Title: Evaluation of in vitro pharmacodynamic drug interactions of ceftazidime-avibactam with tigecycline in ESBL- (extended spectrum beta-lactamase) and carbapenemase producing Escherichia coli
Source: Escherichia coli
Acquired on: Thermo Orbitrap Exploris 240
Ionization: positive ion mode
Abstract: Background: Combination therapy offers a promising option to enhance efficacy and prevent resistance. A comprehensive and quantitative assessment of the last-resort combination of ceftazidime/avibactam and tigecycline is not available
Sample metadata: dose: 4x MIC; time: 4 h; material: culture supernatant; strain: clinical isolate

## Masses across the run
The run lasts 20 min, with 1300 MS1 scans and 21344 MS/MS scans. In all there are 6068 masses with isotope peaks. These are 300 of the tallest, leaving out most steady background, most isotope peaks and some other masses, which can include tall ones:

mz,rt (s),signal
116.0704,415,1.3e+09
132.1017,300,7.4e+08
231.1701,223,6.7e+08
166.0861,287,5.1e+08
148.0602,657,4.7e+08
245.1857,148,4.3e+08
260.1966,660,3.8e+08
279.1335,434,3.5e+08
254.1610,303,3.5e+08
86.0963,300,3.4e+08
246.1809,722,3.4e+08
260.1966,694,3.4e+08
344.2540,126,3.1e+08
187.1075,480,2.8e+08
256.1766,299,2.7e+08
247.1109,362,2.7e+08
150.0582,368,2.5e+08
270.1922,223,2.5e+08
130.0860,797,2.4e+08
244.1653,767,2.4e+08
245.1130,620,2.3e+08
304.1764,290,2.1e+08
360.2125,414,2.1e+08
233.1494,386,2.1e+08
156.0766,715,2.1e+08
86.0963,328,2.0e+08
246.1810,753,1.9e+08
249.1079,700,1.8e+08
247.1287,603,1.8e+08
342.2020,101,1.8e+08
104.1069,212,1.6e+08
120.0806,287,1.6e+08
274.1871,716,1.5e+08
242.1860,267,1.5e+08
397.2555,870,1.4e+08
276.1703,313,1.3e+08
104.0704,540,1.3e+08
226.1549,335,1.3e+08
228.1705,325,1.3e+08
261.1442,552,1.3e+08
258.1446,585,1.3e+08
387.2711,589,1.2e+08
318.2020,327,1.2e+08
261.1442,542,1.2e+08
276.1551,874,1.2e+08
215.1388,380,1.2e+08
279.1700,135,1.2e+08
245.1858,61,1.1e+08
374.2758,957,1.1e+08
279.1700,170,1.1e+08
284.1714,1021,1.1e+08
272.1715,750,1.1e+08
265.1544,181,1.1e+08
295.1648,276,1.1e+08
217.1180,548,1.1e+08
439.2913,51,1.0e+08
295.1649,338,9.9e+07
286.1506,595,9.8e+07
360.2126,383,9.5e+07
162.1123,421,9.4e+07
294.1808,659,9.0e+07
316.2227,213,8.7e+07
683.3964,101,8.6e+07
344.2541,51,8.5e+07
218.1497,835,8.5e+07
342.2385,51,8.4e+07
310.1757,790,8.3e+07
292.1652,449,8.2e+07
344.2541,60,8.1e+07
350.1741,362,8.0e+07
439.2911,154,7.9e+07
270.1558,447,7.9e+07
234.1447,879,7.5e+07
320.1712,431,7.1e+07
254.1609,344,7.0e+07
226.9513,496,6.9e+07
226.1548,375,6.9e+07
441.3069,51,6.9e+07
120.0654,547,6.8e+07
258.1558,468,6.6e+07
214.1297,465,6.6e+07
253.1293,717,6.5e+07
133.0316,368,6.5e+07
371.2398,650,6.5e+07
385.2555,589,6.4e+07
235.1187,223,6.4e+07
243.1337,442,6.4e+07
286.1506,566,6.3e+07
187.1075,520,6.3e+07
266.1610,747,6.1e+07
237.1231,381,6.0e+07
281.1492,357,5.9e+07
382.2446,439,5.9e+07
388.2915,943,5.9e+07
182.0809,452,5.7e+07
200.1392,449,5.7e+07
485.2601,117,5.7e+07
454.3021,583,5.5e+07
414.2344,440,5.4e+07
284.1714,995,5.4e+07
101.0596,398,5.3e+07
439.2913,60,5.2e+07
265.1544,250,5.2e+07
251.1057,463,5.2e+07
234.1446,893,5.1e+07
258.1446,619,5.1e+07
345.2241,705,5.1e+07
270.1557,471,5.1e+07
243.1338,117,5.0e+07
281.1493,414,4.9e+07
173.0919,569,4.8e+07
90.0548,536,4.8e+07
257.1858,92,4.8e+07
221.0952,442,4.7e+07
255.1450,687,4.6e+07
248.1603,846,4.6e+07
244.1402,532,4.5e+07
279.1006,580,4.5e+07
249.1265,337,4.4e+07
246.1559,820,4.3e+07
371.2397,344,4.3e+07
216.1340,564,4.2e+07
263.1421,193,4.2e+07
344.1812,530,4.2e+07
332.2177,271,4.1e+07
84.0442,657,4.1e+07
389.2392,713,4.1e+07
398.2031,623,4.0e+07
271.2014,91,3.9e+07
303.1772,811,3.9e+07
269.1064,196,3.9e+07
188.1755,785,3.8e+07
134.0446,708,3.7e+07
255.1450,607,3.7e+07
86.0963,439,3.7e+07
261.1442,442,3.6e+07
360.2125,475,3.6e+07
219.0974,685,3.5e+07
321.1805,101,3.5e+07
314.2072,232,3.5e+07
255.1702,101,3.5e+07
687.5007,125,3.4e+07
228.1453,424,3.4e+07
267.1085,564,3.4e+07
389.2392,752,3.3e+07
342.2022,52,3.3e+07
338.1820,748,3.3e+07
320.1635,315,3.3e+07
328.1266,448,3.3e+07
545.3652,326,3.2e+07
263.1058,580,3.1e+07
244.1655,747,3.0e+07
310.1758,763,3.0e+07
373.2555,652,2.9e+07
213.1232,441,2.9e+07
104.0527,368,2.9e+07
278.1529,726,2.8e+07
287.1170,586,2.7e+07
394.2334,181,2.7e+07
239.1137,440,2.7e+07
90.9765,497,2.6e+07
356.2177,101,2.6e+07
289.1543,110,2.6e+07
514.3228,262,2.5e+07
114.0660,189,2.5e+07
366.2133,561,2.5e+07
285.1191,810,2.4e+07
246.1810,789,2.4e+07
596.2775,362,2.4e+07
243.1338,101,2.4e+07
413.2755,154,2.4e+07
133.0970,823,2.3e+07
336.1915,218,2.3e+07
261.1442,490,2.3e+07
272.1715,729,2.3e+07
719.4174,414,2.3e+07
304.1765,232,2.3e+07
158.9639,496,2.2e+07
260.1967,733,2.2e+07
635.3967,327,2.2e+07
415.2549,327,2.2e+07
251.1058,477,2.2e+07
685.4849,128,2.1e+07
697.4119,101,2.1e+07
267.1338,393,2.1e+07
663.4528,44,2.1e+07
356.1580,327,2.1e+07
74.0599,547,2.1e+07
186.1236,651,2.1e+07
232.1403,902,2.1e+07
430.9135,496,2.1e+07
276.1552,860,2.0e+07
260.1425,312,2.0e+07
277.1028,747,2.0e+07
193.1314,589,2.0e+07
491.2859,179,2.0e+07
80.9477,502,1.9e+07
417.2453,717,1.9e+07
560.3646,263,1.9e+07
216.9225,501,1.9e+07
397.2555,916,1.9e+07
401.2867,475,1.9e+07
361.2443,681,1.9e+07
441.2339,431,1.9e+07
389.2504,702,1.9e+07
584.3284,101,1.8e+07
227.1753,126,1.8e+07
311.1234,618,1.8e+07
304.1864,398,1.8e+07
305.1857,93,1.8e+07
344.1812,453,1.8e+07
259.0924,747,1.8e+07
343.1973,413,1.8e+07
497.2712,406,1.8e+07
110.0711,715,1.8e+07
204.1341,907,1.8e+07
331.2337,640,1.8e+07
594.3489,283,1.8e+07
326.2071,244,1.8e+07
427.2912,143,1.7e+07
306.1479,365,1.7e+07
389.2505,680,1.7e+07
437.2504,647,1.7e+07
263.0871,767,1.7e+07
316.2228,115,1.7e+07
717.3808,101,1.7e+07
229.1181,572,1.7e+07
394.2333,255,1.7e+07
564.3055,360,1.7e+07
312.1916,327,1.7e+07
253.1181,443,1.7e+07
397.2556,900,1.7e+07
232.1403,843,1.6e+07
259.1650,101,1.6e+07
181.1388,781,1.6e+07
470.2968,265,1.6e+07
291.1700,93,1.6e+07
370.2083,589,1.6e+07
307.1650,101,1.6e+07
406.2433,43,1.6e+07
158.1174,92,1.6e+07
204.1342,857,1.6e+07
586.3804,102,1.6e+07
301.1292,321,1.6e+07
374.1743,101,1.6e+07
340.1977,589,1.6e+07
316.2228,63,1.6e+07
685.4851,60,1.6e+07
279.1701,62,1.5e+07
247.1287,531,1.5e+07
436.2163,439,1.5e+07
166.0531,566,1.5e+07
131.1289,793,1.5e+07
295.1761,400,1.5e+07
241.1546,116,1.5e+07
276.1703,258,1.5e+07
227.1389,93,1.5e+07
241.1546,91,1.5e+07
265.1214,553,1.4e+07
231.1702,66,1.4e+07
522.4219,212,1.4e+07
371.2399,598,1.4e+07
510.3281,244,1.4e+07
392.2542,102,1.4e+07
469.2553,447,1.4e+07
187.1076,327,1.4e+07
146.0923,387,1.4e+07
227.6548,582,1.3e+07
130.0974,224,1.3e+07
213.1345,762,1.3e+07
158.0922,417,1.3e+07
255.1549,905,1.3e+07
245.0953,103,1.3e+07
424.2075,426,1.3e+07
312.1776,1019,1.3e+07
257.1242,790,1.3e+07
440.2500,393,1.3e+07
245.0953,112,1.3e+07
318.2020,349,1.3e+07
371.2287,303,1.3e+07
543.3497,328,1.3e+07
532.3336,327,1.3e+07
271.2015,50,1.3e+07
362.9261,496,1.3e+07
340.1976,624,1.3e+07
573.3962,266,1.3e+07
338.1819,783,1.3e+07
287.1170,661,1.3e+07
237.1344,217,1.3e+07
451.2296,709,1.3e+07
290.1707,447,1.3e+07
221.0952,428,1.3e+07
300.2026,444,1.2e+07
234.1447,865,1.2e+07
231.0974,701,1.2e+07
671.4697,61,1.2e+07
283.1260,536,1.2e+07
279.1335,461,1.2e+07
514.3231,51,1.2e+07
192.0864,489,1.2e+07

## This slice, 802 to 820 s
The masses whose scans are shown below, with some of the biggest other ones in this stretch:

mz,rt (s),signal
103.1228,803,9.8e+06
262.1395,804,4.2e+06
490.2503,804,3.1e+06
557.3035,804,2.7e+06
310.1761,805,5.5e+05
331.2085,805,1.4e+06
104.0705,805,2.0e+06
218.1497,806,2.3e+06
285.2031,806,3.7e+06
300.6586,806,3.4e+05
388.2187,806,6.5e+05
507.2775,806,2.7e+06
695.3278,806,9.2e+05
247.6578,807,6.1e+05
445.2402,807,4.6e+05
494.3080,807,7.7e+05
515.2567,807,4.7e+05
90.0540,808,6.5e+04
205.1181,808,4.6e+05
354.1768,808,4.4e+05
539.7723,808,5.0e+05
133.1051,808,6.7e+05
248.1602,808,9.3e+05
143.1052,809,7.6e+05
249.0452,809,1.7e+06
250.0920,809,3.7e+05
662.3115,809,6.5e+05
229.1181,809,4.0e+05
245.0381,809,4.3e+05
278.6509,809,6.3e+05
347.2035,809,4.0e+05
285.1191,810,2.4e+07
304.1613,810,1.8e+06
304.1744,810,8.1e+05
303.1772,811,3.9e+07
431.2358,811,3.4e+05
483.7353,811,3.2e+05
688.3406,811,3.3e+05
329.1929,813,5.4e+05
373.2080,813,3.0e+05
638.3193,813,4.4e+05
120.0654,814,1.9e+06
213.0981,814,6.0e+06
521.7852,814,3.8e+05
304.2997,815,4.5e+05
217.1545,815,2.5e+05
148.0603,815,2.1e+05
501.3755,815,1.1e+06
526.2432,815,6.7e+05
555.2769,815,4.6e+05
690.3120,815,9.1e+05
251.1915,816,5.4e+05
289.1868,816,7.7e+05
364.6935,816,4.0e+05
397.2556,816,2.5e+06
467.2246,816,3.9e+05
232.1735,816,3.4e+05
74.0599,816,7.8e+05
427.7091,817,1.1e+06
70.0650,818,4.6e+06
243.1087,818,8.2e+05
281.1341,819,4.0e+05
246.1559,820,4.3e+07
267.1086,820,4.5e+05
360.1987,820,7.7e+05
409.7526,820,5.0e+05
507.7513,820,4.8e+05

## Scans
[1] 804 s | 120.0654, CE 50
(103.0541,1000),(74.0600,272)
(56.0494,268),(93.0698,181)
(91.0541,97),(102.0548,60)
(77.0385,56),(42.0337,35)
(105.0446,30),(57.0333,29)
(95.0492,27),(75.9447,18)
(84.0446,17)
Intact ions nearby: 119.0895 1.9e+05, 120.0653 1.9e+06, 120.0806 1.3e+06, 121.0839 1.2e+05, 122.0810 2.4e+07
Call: The ion is C4H10NO3+.

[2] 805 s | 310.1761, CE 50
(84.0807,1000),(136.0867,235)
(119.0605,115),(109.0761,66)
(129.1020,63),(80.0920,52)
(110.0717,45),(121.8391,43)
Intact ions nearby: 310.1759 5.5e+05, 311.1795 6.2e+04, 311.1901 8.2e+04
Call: [M+H]+ of C15H23N3O4; a weak lead is H-Lys-Tyr-OH, NCCCCC(N)C(=O)NC(Cc1ccc(O)cc1)C(=O)O or something close to it. Confidence 0.68.
Assigned peaks:
m/z 136.0867 C7H10N3+
m/z 129.1020 C6H13N2O+
m/z 119.0605 C7H7N2+
m/z 110.0717 C5H8N3+
m/z 109.0761 C6H9N2+
m/z 84.0807 C5H10N+

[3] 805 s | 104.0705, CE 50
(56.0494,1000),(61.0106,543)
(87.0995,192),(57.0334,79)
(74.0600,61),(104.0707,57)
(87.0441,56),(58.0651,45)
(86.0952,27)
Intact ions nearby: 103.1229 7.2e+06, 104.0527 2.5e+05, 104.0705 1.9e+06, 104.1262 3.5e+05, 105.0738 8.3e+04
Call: Likely formula C4H9NO2 ([M+H]+, ion C4H10NO2+). Confidence 0.86.
Chance of each structure for C4H9NO2 [M+H]+:
(3-aminooxetan-3-yl)methanol, NC1(CO)COC1, p=11%
not listed, p=89%
Assigned peaks:
m/z 104.0707 C4H10NO2+ (precursor)
m/z 87.0441 C4H7O2+ (NH3 lost)
m/z 74.0600 C3H8NO+ (CH2O lost)
m/z 58.0651 C3H8N+ (CH2O2 lost)
m/z 57.0334 C3H5O+ (CH5NO lost)
m/z 56.0494 C3H6N+ (CH4O2 lost)

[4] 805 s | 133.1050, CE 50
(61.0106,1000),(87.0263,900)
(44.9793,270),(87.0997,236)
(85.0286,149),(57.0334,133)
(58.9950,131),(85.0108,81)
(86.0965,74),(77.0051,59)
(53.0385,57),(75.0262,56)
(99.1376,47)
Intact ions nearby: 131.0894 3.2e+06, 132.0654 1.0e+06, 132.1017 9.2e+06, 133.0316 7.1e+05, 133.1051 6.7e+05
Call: Best ion formula, uncertain: C6H14NO2+. What was isolated is the M+1 isotope of that ion. The spectrum may be mixed.

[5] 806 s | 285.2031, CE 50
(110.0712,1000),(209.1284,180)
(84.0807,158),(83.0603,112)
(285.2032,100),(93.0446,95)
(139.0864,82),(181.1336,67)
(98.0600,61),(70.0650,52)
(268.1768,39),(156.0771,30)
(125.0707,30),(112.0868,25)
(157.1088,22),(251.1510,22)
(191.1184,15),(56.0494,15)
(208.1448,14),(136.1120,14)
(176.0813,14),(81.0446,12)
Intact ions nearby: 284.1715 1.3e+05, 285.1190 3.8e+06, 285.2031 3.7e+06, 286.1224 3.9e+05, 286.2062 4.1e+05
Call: Likely formula C12H24N6O2 ([M+H]+, ion C12H25N6O2+). This spectrum alone may not be enough to confirm it. Confidence 0.70. The spectrum may be mixed.
Chance of each structure for C12H24N6O2 [M+H]+:
N=C(N)NCCCCNC(=O)C1CCCN1C(=O)CN (in silico), p=16%
not listed, p=84%
Assigned peaks:
m/z 285.2032 C12H25N6O2+ (precursor)
m/z 181.1336 C10H17N2O+
m/z 139.0864 C7H11N2O+
m/z 110.0712 C5H8N3+
m/z 98.0600 C5H8NO+
m/z 93.0446 C5H5N2+
m/z 84.0807 C5H10N+
m/z 83.0603 C4H7N2+
m/z 70.0650 C4H8N+

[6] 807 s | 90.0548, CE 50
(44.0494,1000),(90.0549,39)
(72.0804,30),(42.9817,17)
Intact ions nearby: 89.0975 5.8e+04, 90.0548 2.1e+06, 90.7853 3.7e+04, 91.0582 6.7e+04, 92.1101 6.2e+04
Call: Tentatively Alanine, CC(N)C(=O)O (C3H7NO2, [M+H]+). Confidence 0.51.
Chance of each structure for C3H7NO2 [M+H]+:
Alanine, CC(N)C(=O)O, p=51%
Sarcosine, CNCC(=O)O, p=13%
not listed, p=36%
Assigned peaks:
m/z 90.0549 C3H8NO2+ (precursor)
m/z 44.0494 C2H6N+ (CH2O2 lost)

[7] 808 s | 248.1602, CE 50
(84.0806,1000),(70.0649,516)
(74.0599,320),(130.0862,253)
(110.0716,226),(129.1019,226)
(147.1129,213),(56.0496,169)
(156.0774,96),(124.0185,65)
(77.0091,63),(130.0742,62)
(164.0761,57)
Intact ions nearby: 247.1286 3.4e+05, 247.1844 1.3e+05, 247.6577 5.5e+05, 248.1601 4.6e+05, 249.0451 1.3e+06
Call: Likely Thr-Lys, CC(O)C(N)C(=O)NC(CCCCN)C(=O)O or a close isomer (C10H21N3O4, [M+H]+). Confidence 0.71. Likely class: Carboxylic acids and derivatives.
Assigned peaks:
m/z 147.1129 C6H15N2O2+
m/z 130.0862 C6H12NO2+
m/z 129.1019 C6H13N2O+
m/z 110.0716 C5H8N3+
m/z 84.0806 C5H10N+
m/z 74.0599 C3H8NO+
m/z 70.0649 C4H8N+
m/z 56.0496 C3H6N+

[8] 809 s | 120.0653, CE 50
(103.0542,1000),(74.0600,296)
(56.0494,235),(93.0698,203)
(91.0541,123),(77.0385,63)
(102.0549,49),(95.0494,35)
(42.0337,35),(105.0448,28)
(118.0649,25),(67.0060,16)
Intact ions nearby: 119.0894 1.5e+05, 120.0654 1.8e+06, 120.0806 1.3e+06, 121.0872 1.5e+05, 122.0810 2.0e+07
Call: The ion is C4H10NO3+.

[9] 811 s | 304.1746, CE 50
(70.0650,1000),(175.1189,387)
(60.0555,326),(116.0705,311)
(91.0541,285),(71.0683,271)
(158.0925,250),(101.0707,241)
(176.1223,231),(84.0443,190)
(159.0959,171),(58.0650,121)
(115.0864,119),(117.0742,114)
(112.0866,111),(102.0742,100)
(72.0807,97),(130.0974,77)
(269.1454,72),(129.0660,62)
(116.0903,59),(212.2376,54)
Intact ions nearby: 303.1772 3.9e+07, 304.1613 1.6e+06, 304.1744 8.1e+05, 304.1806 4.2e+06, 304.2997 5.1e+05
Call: Fragments with one fitting formula: 158.0925 C6H12N3O2+, 130.0974 C5H12N3O+, 129.0660 C5H9N2O2+, 116.0705 C5H10NO2+, 115.0864 C5H11N2O+, 112.0866 C5H10N3+, 101.0707 C4H9N2O+, 91.0541 C7H7+, 84.0443 C4H6NO+, 72.0807 C4H10N+, 70.0650 C4H8N+, 58.0650 C3H8N+. Commonly read as 91.0541 (benzyl or tropylium), 84.0443 (glutamate or glutamine fragment), 70.0650 (proline immonium), though other structures fit. The spectrum may be mixed.

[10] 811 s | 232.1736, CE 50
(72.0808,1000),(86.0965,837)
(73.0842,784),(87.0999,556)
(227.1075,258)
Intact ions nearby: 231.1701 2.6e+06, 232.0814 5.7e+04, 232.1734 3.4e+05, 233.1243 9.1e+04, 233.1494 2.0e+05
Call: [M+H]+ of C11H22N2O3; a weak lead is ValylIsoleucine, CCC(C)C(NC(=O)C(N)C(C)C)C(=O)O or something close to it. What was isolated is the M+1 isotope of that ion. Confidence 0.51.

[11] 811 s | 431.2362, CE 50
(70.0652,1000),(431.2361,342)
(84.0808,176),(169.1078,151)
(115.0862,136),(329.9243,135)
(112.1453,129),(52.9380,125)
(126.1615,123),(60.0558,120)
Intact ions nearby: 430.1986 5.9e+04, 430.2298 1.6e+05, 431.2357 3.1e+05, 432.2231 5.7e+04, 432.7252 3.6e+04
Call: Tentative formulas, best first: C24H35N2O3S+, score 0.12. Fragments with one fitting formula: 115.0862 C5H11N2O+, 84.0808 C5H10N+, 70.0652 C4H8N+. Commonly read as 84.0808 (lysine or pipecolate immonium), 70.0652 (proline immonium), though other structures fit.

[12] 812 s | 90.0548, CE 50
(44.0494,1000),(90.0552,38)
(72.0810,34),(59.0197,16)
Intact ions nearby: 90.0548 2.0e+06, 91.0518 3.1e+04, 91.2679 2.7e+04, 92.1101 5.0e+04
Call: Likely formula C3H7NO2 ([M+H]+, ion C3H8NO2+). Confidence 0.83.
Chance of each structure for C3H7NO2 [M+H]+:
Alanine, CC(N)C(=O)O, p=34%
Sarcosine, CNCC(=O)O, p=4%
beta-Alanine, NCCC(=O)O, p=4%
not listed, p=58%
Assigned peaks:
m/z 90.0552 C3H8NO2+ (precursor)
m/z 44.0494 C2H6N+ (CH2O2 lost)

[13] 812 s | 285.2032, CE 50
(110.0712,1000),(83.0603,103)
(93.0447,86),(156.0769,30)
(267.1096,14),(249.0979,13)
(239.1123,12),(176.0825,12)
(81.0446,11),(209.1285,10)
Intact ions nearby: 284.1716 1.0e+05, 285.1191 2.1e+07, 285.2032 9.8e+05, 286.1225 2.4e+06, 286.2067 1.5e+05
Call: Tentative formulas, best first: C12H25N6O2+, score 0.57. The first would be C12H24N6O2 as [M+H]+. Under C12H25N6O2+: assigned product ions: 110.0712 C5H8N3+, 93.0447 C5H5N2+, 83.0603 C4H7N2+. The spectrum may be mixed.

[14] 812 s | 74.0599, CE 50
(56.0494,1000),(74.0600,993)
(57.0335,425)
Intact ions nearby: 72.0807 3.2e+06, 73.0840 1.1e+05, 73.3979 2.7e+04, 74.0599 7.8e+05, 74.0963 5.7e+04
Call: The ion is C3H8NO+. May be an in-source fragment. Confidence 1.00.
Assigned peaks:
m/z 74.0600 C3H8NO+ (precursor)
m/z 57.0335 C3H5O+ (NH3 lost)
m/z 56.0494 C3H6N+ (H2O lost)

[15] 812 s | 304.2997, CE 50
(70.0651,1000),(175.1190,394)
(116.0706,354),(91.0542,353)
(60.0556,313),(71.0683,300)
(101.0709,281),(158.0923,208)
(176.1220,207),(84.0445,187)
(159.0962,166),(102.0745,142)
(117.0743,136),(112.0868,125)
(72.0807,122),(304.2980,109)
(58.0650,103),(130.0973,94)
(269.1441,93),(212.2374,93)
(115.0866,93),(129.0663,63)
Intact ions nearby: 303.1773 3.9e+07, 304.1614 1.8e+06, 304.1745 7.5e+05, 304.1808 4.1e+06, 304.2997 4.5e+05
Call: Likely Benzododecinium, CCCCCCCCCCCC[N+](C)(C)Cc1ccccc1 or a close isomer (C21H38N, [M]+). Some main peaks are unassigned, so the spectrum may be mixed. The spectrum may be mixed.

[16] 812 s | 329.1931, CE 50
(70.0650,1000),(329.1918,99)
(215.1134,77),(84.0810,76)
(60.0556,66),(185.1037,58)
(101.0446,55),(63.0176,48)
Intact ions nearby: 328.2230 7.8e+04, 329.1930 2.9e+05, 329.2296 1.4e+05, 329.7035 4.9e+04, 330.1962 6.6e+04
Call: [M+H]+ of C13H24N6O4; a weak lead is Pro-Arg-Gly, NC(N)=NCCCC(NC(=O)C1CCCN1)C(=O)NCC(=O)O or something close to it. Confidence 0.67.
Assigned peaks:
m/z 329.1918 C13H25N6O4+ (precursor)
m/z 215.1134 C8H15N4O3+
m/z 185.1037 C7H13N4O2+
m/z 84.0810 C5H10N+
m/z 70.0650 C4H8N+

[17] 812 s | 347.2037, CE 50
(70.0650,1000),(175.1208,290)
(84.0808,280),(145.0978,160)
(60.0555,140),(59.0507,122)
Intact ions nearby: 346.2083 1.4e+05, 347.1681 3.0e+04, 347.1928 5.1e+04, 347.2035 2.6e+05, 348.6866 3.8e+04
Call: Likely formula C13H26N6O5 ([M+H]+, ion C13H27N6O5+). A better scan would help confirm this. Confidence 0.78.
Assigned peaks:
m/z 145.0978 C6H13N2O2+
m/z 84.0808 C5H10N+
m/z 70.0650 C4H8N+

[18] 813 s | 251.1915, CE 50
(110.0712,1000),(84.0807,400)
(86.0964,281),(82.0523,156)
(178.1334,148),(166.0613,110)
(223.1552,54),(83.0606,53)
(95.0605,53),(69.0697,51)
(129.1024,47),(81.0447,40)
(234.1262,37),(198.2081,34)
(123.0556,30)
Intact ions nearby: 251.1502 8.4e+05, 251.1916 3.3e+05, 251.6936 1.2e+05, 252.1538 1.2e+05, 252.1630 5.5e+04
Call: Fragments with one fitting formula: 86.0964 C5H12N+. Commonly read as 86.0964 (leucine or isoleucine immonium), though other structures fit. The spectrum may be mixed.

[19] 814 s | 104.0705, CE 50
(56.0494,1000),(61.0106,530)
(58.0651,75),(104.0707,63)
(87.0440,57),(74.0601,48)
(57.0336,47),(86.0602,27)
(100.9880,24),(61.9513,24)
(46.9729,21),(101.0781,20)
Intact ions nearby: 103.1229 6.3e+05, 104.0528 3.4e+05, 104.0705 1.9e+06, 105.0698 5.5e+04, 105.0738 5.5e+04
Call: Likely formula C4H9NO2 ([M+H]+, ion C4H10NO2+). Confidence 0.86.
Chance of each structure for C4H9NO2 [M+H]+:
(3-aminooxetan-3-yl)methanol, NC1(CO)COC1, p=11%
not listed, p=89%
Assigned peaks:
m/z 104.0707 C4H10NO2+ (precursor)
m/z 87.0440 C4H7O2+ (NH3 lost)
m/z 74.0601 C3H8NO+ (CH2O lost)
m/z 58.0651 C3H8N+ (CH2O2 lost)
m/z 57.0336 C3H5O+ (CH5NO lost)
m/z 56.0494 C3H6N+ (CH4O2 lost)

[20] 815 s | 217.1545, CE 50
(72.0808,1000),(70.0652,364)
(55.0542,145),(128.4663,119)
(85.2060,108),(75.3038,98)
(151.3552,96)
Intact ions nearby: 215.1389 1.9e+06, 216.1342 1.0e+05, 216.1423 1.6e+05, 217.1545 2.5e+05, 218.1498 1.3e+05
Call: Likely formula C10H20N2O3 ([M+H]+, ion C10H21N2O3+). Confidence 0.97.
Chance of each structure for C10H20N2O3 [M+H]+:
Valylvaline, CC(C)C(N)C(=O)NC(C(=O)O)C(C)C, p=15%
not listed, p=85%
Assigned peaks:
m/z 72.0808 C4H10N+
m/z 70.0652 C4H8N+
m/z 55.0542 C4H7+

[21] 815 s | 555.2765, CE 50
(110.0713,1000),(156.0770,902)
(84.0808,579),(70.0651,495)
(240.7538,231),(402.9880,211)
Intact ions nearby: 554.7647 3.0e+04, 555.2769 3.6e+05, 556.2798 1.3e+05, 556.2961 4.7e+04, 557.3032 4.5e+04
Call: Fragments with one fitting formula: 156.0770 C6H10N3O2+, 110.0713 C5H8N3+, 84.0808 C5H10N+, 70.0651 C4H8N+. Commonly read as 110.0713 (histidine immonium), 84.0808 (lysine or pipecolate immonium), 70.0651 (proline immonium), though other structures fit.

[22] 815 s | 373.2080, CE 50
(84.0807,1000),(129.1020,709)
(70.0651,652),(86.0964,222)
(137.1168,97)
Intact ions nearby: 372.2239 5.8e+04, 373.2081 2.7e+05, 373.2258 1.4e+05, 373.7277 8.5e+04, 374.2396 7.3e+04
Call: Best ion formula, uncertain: C16H29N4O6+. Confidence 0.85.
Assigned peaks:
m/z 129.1020 C6H13N2O+
m/z 86.0964 C5H12N+
m/z 84.0807 C5H10N+
m/z 70.0651 C4H8N+

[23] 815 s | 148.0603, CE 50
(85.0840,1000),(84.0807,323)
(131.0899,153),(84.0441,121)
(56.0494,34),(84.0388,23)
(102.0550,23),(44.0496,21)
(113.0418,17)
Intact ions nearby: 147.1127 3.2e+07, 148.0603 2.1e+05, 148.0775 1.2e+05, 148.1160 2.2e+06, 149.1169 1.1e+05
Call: The ion is C5H10NO4+. May be an in-source fragment. Some main peaks are unassigned, so the spectrum may be mixed. The spectrum may be mixed.

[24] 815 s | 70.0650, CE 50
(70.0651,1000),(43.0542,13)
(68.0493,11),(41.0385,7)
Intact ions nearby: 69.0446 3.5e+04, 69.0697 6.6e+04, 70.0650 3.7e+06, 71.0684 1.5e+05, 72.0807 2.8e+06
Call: The ion is C4H8N+. Confidence 0.99.
Assigned peaks:
m/z 70.0651 C4H8N+ (precursor)
m/z 43.0542 C3H7+ (HCN lost)
m/z 41.0385 C3H5+ (CH3N lost)

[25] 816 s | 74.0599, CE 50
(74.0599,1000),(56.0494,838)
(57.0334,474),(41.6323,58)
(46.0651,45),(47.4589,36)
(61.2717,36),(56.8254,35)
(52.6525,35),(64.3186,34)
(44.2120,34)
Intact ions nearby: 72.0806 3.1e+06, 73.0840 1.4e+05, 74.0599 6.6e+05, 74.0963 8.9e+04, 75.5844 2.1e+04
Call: The ion is C3H8NO+. May be an in-source fragment. Confidence 1.00.
Assigned peaks:
m/z 74.0599 C3H8NO+ (precursor)
m/z 57.0334 C3H5O+ (NH3 lost)
m/z 56.0494 C3H6N+ (H2O lost)
m/z 46.0651 C2H8N+ (CO lost)

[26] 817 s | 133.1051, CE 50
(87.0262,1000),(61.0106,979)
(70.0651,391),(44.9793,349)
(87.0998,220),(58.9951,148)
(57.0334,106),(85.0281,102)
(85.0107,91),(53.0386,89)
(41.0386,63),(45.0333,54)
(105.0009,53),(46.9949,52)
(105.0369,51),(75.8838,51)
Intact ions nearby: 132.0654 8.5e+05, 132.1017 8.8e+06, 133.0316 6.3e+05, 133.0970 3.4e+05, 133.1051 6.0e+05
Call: The ion is C6H14NO2+. What was isolated is the M+1 isotope of that ion. The spectrum may be mixed.

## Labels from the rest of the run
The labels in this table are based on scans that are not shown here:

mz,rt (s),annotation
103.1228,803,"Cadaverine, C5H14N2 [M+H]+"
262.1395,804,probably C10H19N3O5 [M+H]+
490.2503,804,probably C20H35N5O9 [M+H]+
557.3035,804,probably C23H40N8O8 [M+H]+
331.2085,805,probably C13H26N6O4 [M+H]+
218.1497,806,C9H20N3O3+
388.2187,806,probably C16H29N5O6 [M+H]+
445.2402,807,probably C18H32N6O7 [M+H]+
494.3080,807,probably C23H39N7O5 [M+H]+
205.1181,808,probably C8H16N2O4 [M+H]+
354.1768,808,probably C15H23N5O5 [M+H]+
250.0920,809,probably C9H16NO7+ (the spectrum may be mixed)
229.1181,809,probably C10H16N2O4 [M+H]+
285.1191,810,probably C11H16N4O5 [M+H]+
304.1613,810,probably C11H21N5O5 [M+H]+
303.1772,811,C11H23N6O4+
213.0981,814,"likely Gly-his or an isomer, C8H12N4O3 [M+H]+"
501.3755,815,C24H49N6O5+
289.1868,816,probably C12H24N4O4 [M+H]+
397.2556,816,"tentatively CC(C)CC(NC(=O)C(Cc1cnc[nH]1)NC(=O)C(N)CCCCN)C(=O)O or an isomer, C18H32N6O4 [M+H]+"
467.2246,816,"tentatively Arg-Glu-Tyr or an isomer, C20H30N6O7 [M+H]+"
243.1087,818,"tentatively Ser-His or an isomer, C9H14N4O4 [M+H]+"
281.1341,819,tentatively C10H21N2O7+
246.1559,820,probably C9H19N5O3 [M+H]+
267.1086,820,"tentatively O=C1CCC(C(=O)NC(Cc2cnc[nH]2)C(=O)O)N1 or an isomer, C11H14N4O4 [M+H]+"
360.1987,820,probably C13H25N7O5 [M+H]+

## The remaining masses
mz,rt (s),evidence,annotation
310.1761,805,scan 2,"tentatively H-Lys-Tyr-OH or an isomer, C15H23N3O4 [M+H]+"
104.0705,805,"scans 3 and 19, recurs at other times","probably C4H9NO2 [M+H]+ (perhaps background, or a peak's tail)"
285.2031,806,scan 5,probably C12H24N6O2 [M+H]+ (the spectrum may be mixed)
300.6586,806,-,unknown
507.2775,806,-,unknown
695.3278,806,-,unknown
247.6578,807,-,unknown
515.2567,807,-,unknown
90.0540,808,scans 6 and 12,"tentatively Alanine, C3H7NO2 [M+H]+"
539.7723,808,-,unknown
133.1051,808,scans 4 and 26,perhaps an isotope peak of C6H14NO2+
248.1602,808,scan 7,"likely Thr-Lys or an isomer, C10H21N3O4 [M+H]+"
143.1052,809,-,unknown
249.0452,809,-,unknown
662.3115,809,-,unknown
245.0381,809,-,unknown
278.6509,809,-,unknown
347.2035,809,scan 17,probably C13H26N6O5 [M+H]+
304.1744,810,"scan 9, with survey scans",probably an isotope peak of 303.1772
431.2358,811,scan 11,unknown
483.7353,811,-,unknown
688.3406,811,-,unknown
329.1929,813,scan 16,"tentatively Pro-Arg-Gly or an isomer, C13H24N6O4 [M+H]+"
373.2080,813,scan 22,tentatively C16H29N4O6+
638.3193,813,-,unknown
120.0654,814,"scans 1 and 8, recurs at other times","probably C4H10NO3+ (perhaps background, or a peak's tail)"
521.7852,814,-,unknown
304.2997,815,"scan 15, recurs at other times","likely Benzododecinium or an isomer, C21H38N [M]+ (the spectrum may be mixed), usually a lab contaminant (perhaps background, or a peak's tail)"
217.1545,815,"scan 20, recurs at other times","probably C10H20N2O3 [M+H]+ (perhaps background, or a peak's tail)"
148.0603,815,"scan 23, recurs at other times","probably C5H10NO4+ (the spectrum may be mixed) (perhaps background, or a peak's tail)"
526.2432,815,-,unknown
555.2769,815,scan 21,unknown
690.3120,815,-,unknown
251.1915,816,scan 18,unknown
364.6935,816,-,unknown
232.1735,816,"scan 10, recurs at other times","perhaps an isotope peak of C11H23N2O3+ (perhaps background, or a peak's tail)"
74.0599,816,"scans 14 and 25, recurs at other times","C3H8NO+ (perhaps background, or a peak's tail)"
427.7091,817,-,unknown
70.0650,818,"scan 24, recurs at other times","C4H8N+ (perhaps background, or a peak's tail)"
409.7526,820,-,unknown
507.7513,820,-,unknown